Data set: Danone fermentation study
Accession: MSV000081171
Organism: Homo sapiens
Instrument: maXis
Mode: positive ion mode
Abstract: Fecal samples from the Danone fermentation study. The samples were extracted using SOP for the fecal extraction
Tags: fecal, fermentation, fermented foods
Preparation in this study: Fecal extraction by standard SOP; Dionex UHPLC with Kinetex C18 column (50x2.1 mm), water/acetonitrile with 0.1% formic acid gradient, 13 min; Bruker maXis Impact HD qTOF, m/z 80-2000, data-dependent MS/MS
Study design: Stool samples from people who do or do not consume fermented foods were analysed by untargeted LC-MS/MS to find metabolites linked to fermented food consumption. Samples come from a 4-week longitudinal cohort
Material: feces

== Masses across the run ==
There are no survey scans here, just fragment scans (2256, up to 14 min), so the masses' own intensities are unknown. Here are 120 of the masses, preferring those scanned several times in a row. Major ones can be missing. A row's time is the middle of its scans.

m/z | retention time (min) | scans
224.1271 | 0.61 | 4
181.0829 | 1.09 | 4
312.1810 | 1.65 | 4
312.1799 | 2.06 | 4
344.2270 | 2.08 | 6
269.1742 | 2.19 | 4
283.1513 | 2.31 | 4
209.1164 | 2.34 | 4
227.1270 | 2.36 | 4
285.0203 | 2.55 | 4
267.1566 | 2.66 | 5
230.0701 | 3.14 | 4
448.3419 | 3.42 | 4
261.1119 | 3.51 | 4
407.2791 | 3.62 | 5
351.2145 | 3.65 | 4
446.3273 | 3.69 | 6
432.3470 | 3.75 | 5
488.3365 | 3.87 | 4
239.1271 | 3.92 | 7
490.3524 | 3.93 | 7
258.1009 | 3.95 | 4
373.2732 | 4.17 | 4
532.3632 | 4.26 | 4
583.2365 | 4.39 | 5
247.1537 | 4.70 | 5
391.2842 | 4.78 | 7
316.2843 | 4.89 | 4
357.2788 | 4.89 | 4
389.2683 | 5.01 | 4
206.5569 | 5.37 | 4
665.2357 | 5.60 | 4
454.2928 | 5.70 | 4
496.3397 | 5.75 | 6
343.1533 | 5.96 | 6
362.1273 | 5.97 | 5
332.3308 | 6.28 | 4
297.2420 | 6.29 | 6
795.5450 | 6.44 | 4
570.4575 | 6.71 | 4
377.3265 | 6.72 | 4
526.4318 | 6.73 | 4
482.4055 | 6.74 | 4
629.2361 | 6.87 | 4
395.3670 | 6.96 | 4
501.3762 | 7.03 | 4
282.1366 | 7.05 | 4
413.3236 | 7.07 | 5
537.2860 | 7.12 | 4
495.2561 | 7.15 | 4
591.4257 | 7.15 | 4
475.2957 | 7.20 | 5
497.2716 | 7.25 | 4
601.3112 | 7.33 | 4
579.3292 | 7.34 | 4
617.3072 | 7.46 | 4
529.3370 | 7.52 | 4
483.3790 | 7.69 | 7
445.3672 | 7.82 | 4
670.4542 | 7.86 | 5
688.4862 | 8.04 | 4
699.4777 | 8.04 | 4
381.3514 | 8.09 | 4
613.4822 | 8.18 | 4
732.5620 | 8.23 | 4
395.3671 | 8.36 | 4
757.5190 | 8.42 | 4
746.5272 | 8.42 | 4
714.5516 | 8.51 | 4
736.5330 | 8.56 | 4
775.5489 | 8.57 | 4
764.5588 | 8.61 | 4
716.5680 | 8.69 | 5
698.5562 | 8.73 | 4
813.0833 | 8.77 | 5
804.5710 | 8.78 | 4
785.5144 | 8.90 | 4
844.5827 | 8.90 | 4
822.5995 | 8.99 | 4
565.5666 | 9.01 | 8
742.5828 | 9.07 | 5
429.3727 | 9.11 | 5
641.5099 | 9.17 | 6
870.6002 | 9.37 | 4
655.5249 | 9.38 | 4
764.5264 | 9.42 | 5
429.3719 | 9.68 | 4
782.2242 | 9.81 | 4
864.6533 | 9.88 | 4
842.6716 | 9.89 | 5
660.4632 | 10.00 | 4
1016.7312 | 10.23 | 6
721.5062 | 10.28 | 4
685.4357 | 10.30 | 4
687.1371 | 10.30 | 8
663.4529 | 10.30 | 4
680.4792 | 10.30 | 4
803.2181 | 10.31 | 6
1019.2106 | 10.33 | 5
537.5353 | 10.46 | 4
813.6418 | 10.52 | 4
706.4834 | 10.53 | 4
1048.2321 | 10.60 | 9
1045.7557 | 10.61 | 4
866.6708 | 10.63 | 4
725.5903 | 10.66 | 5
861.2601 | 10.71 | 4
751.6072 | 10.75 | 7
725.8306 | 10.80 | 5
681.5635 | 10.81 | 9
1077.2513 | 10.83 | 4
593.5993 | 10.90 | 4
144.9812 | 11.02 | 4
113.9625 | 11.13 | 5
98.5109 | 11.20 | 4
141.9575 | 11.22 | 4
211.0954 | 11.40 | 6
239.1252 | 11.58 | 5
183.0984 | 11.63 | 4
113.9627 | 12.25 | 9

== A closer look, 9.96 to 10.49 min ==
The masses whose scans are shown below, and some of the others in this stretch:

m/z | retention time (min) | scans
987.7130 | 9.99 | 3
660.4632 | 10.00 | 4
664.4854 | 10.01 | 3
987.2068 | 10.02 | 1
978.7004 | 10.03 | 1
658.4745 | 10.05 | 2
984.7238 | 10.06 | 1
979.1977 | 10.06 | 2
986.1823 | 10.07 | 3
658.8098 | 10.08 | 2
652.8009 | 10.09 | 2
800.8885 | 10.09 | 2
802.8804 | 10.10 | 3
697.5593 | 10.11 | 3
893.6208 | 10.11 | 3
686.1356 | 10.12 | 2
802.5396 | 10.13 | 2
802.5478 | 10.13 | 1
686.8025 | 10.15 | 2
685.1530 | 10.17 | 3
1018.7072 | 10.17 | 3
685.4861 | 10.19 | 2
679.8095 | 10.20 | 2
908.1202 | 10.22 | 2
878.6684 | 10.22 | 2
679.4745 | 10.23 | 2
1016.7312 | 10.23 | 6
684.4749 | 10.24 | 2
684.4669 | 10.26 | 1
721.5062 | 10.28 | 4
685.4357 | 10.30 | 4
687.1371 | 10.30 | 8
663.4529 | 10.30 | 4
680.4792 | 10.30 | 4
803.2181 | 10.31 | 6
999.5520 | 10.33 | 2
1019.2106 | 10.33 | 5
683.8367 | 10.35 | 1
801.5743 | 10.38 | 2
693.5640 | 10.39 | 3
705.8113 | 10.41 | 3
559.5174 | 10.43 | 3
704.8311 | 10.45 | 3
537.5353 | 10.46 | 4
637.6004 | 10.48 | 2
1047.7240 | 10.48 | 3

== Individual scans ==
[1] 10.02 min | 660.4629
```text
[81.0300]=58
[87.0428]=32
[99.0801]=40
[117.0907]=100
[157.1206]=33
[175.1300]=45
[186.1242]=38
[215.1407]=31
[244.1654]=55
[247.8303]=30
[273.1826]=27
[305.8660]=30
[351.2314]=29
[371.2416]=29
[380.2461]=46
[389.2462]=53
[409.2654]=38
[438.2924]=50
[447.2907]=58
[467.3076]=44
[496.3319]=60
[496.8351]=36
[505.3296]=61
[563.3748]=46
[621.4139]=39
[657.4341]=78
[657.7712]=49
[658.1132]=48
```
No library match. No formula scored well. By mass alone: 117.0907 C6H13O2+, 99.0801 C6H11O+, 87.0428 C4H7O2+.

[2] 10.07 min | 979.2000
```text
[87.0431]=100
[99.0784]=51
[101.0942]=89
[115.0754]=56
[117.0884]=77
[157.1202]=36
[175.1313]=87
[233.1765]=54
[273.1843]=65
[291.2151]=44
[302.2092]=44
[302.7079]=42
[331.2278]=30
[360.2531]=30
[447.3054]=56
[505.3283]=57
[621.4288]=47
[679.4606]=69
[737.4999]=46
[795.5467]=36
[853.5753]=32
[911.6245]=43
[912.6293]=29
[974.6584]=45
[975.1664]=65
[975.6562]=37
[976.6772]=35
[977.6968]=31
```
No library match. No formula scored well. By mass alone: 115.0754 C6H11O2+, 87.0431 C4H7O2+.

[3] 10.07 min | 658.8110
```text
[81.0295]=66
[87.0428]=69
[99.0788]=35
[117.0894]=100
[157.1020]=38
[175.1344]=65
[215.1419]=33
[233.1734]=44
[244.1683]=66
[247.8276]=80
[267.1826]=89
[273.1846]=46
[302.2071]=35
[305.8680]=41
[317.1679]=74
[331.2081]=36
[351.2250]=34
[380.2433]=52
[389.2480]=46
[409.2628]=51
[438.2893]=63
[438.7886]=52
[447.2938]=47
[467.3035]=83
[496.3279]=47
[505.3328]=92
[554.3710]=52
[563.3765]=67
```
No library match. No formula scored well. By mass alone: 87.0428 C4H7O2+.

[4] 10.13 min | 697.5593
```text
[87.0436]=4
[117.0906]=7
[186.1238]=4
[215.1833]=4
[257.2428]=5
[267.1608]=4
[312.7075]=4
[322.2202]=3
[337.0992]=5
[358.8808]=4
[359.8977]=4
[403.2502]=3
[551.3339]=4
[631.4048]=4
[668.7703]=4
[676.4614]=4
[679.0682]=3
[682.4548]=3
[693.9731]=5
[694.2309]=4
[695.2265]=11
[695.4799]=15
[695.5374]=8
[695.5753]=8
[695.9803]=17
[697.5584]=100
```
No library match. No formula scored well. By mass alone: 117.0906 C6H13O2+, 87.0436 C4H7O2+.

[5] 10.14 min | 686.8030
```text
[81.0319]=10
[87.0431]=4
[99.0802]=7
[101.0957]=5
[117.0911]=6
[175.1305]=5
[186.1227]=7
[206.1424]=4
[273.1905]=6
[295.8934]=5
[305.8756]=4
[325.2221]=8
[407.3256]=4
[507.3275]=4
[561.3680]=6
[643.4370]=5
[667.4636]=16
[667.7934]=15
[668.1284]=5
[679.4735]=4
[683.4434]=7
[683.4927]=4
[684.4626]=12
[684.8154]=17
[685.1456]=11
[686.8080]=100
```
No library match. No formula scored well. By mass alone: 117.0911 C6H13O2+, 101.0957 C6H13O+, 99.0802 C6H11O+, 87.0431 C4H7O2+.

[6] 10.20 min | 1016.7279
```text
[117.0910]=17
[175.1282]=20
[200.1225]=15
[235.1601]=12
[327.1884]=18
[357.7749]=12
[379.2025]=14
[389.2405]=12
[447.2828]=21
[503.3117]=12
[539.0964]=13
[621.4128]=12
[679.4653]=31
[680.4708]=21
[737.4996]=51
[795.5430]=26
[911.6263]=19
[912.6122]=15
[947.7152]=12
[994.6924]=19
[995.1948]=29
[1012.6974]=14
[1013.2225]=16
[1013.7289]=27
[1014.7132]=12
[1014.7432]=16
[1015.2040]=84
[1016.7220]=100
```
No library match. No formula scored well. By mass alone: 117.0910 C6H13O2+.

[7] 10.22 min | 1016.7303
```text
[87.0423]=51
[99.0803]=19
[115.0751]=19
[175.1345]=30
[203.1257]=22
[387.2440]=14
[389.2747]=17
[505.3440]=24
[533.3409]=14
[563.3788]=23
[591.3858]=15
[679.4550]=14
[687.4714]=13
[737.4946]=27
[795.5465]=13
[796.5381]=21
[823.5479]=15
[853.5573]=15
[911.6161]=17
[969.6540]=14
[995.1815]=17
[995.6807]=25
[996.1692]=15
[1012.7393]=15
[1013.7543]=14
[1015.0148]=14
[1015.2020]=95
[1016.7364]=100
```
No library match. No formula scored well. By mass alone: 115.0751 C6H11O2+, 99.0803 C6H11O+.

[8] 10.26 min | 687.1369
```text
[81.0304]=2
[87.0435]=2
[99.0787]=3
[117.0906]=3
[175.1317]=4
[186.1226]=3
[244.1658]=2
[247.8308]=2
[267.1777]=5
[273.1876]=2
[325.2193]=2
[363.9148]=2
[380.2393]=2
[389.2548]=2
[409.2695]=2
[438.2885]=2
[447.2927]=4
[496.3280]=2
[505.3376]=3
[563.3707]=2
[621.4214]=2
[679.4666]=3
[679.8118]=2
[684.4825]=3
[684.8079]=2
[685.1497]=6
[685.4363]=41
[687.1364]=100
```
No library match. No formula scored well. By mass alone: 117.0906 C6H13O2+, 87.0435 C4H7O2+.

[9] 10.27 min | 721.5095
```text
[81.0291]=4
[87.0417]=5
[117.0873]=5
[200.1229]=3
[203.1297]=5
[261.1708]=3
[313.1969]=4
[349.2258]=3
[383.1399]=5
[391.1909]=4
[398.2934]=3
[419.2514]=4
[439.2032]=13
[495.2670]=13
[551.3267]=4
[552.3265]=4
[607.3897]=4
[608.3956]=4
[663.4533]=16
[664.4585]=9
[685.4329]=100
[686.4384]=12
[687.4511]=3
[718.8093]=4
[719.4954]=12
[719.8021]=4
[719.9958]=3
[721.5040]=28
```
Best ion formula, uncertain: C44H70N2O4P+. Another ion of the same compound would help confirm this. Much of the strong signal is not assigned to this ion.

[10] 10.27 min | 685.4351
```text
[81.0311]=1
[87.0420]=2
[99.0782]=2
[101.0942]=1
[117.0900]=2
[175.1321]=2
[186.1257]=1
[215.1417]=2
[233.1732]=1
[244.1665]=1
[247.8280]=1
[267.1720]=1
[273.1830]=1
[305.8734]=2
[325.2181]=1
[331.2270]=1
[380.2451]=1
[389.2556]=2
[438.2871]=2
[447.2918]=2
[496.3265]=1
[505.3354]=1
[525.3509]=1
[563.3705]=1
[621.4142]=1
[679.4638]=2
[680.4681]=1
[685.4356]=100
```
Best ion formula, uncertain: C42H63NaO4P+. Another ion of the same compound would help confirm this.

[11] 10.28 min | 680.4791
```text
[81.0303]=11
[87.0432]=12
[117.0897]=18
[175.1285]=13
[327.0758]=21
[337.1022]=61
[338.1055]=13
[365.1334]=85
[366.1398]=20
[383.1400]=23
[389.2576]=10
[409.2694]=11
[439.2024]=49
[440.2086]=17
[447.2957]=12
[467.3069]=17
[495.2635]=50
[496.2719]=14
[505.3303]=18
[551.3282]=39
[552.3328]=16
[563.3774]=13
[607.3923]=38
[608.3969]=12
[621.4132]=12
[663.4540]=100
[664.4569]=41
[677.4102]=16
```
Best ion formula, uncertain: C42H67NO4P+.

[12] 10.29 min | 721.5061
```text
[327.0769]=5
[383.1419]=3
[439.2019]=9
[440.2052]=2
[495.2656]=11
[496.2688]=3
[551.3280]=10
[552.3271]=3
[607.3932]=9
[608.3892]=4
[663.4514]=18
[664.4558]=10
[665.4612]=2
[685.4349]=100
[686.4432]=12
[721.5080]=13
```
Best ion formula, uncertain: C44H70N2O4P+. Another ion of the same compound would help confirm this. Much of the strong signal is not assigned to this ion.

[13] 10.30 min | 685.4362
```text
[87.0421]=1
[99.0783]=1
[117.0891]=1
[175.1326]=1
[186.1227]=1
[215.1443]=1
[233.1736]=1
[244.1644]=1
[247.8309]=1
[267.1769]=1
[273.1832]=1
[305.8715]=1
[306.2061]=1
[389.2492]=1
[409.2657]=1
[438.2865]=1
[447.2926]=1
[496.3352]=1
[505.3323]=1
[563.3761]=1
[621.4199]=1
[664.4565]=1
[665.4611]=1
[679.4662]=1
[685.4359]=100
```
Best ion formula, uncertain: C42H63NaO4P+. Another ion of the same compound would help confirm this.

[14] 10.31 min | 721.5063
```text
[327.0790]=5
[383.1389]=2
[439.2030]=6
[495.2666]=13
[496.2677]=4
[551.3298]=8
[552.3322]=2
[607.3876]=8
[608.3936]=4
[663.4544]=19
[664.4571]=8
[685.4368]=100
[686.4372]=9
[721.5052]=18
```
Best ion formula, uncertain: C44H70N2O4P+. Another ion of the same compound would help confirm this. Much of the strong signal is not assigned to this ion.

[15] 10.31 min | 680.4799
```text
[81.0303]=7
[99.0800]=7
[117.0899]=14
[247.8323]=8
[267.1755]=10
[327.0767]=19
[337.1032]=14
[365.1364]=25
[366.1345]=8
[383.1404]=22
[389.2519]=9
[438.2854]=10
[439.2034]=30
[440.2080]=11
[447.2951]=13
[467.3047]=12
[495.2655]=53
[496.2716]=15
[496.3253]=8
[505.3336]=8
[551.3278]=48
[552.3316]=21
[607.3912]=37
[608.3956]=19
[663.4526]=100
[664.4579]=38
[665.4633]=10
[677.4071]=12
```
[M+NH4]+ of C42H63O4P, probably Tris(2,4-di-tert-butylphenyl)phosphate, CC(C)(C)c1ccc(OP(=O)(Oc2ccc(C(C)(C)C)cc2C(C)(C)C)Oc2ccc(C(C)(C)C)cc2C(C)(C)C)c(C(C)(C)C)c1. Class: Organic phosphoric acids and derivatives.
Annotated peaks: 663.4526 C42H64O4P+ (loss of NH3); 608.3956 C38H57O4P+•; 607.3912 C38H56O4P+ (loss of C4H11N); 551.3278 C34H48O4P+; 495.2655 C30H40O4P+; 439.2034 C26H32O4P+; 383.1404 C22H24O4P+; 327.0767 C18H16O4P+; 99.0800 C6H11O+
Candidates for C42H63O4P [M+NH4]+, with the chance of each: Tris(2,4-di-tert-butylphenyl)phosphate, CC(C)(C)c1ccc(OP(=O)(Oc2ccc(C(C)(C)C)cc2C(C)(C)C)Oc2ccc(C(C)(C)C)cc2C(C)(C)C)c(C(C)(C)C)c1 (78%); something else (22%)

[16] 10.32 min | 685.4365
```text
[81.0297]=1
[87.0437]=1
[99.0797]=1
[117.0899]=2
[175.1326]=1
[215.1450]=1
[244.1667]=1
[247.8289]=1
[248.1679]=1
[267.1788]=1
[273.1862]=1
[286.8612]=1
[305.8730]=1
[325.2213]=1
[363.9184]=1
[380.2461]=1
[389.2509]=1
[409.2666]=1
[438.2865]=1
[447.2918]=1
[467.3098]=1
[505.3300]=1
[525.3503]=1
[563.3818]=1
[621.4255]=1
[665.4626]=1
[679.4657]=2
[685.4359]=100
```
Elutes with scan 15, and the two masses fit one molecule, C42H63O4P, as [M+NH4]+ there and [M+Na]+ here. The ion is then C42H63NaO4P+.

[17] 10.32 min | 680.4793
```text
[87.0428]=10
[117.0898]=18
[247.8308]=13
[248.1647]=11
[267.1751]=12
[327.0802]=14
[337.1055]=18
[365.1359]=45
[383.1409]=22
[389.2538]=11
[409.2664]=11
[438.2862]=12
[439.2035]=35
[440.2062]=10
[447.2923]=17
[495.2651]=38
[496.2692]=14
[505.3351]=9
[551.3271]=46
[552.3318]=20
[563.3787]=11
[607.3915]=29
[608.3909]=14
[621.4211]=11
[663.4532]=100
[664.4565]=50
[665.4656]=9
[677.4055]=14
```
[M+NH4]+ of C42H63O4P, probably Tris(2,4-di-tert-butylphenyl)phosphate, CC(C)(C)c1ccc(OP(=O)(Oc2ccc(C(C)(C)C)cc2C(C)(C)C)Oc2ccc(C(C)(C)C)cc2C(C)(C)C)c(C(C)(C)C)c1.

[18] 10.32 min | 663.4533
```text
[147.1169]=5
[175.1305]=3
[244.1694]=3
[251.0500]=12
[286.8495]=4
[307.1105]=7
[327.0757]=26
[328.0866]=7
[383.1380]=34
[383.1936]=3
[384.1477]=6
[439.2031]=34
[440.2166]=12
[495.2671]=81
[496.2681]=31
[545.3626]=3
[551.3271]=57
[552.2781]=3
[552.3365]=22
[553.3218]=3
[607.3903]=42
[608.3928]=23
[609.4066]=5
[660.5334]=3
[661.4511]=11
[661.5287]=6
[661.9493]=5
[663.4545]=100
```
Elutes with scan 15, and the two masses fit one molecule, C42H63O4P, as [M+NH4]+ there and [M+H]+ here. Tentatively Tris(2,4-di-tert-butylphenyl)phosphate, CC(C)(C)c1ccc(OP(=O)(Oc2ccc(C(C)(C)C)cc2C(C)(C)C)Oc2ccc(C(C)(C)C)cc2C(C)(C)C)c(C(C)(C)C)c1 (C42H63O4P, [M+H]+).
Annotated peaks: 663.4545 C42H64O4P+ (precursor); 609.4066 C38H58O4P+ (loss of C4H6); 608.3928 C38H57O4P+•; 607.3903 C38H56O4P+ (loss of C4H8); 552.3365 C34H49O4P+•; 551.3271 C34H48O4P+; 439.2031 C26H32O4P+; 383.1380 C22H24O4P+; 327.0757 C18H16O4P+; 307.1105 C23H15O+; 147.1169 C11H15+
Candidates for C42H63O4P [M+H]+, with the chance of each: Tris(2,4-di-tert-butylphenyl)phosphate, CC(C)(C)c1ccc(OP(=O)(Oc2ccc(C(C)(C)C)cc2C(C)(C)C)Oc2ccc(C(C)(C)C)cc2C(C)(C)C)c(C(C)(C)C)c1 (63%); something else (37%)

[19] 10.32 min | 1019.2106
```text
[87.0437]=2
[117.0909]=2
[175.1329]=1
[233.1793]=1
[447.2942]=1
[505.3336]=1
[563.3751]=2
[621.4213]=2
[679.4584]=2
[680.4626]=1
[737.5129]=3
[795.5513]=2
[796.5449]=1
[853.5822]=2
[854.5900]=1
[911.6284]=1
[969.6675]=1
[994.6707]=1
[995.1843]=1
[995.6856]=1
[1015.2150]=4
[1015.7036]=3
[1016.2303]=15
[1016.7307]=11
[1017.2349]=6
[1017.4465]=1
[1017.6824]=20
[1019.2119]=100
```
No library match. No formula scored well. By mass alone: 117.0909 C6H13O2+, 87.0437 C4H7O2+.

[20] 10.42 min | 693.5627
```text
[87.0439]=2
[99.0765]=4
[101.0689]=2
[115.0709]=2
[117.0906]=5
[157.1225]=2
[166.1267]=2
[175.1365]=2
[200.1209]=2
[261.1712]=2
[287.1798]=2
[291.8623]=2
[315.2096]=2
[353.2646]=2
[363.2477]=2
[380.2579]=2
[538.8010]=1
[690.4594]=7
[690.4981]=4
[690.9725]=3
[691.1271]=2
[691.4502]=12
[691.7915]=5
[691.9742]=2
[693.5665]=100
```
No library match. No formula scored well. By mass alone: 117.0906 C6H13O2+, 87.0439 C4H7O2+.

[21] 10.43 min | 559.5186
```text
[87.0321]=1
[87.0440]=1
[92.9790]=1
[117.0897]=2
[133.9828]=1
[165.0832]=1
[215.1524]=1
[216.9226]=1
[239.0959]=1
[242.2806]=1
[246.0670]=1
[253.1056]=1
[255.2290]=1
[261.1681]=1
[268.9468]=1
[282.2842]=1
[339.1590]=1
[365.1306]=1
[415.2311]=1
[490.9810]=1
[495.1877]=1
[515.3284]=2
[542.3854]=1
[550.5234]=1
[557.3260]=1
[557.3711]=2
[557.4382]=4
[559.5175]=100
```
Composition C34H68N2NaO2+; not identified further. Another ion of the same compound would help confirm this.

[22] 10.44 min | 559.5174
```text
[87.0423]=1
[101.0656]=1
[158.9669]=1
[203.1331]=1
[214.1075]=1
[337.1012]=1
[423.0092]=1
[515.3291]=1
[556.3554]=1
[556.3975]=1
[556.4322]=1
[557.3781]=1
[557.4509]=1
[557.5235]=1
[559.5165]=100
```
Composition C34H68N2NaO2+; not identified further. Another ion of the same compound would help confirm this.

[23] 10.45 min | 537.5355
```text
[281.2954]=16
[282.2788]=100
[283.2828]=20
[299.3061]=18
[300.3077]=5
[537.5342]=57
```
[M+H]+ of C34H68N2O2; a weak lead is N-[2-(hexadecanoylamino)ethyl]hexadecanamide, CCCCCCCCCCCCCCCC(=O)NCCNC(=O)CCCCCCCCCCCCCCC or something close to it. A better scan would help confirm this.
Annotated peaks: 537.5342 C34H69N2O2+ (precursor); 282.2788 C18H36NO+

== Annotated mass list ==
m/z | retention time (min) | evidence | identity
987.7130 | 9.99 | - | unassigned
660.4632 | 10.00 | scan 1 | unassigned
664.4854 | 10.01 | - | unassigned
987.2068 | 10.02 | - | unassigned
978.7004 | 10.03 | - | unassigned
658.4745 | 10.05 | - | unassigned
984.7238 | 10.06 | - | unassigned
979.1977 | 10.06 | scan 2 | unassigned
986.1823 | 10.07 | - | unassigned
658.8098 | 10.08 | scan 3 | unassigned
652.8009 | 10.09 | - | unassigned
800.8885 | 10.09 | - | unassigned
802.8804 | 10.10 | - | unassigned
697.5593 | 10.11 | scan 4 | unassigned
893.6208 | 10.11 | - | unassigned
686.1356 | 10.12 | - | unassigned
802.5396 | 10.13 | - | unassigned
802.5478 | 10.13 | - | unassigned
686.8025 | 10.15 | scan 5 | unassigned
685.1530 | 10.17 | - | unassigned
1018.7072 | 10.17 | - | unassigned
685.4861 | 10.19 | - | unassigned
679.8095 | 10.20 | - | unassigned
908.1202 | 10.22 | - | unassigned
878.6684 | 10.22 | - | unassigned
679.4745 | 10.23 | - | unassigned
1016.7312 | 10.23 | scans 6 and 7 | unassigned
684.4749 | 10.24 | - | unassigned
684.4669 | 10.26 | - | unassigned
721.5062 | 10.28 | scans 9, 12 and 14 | tentatively C44H70N2O4P+ (the spectrum may be mixed)
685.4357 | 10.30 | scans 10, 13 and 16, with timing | probably [M+Na]+ of the molecule that gives 680.4792 (likely Tris(2,4-di-tert-butylphenyl)phosphate), usually a lab contaminant
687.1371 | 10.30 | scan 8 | unassigned
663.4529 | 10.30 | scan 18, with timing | probably [M+H]+ of the molecule that gives 680.4792 (likely Tris(2,4-di-tert-butylphenyl)phosphate), usually a lab contaminant
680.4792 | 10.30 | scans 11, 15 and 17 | likely Tris(2,4-di-tert-butylphenyl)phosphate, C42H63O4P [M+NH4]+, usually a lab contaminant
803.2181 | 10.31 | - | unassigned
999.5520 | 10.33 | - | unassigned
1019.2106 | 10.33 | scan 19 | unassigned
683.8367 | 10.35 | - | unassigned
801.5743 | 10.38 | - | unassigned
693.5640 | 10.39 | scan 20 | unassigned
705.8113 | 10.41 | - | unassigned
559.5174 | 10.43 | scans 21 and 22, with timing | probably [M+Na]+ of the molecule that gives 537.5353 (tentatively N-[2-(hexadecanoylamino)ethyl]hexadecanamide or an isomer), usually a lab contaminant
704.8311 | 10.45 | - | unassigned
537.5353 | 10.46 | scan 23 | tentatively N-[2-(hexadecanoylamino)ethyl]hexadecanamide or an isomer, C34H68N2O2 [M+H]+, usually a lab contaminant
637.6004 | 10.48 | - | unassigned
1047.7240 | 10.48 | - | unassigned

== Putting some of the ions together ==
- At 10.30 min, 3 masses probably come from one molecule, likely Tris(2,4-di-tert-butylphenyl)phosphate (C42H63O4P), usually a lab contaminant: 680.4792 [M+NH4]+, 663.4529 [M+H]+ and 685.4357 [M+Na]+.
- At 10.46 min, 2 masses probably come from one molecule, tentatively N-[2-(hexadecanoylamino)ethyl]hexadecanamide or an isomer (C34H68N2O2), usually a lab contaminant: 537.5353 [M+H]+ and 559.5174 [M+Na]+.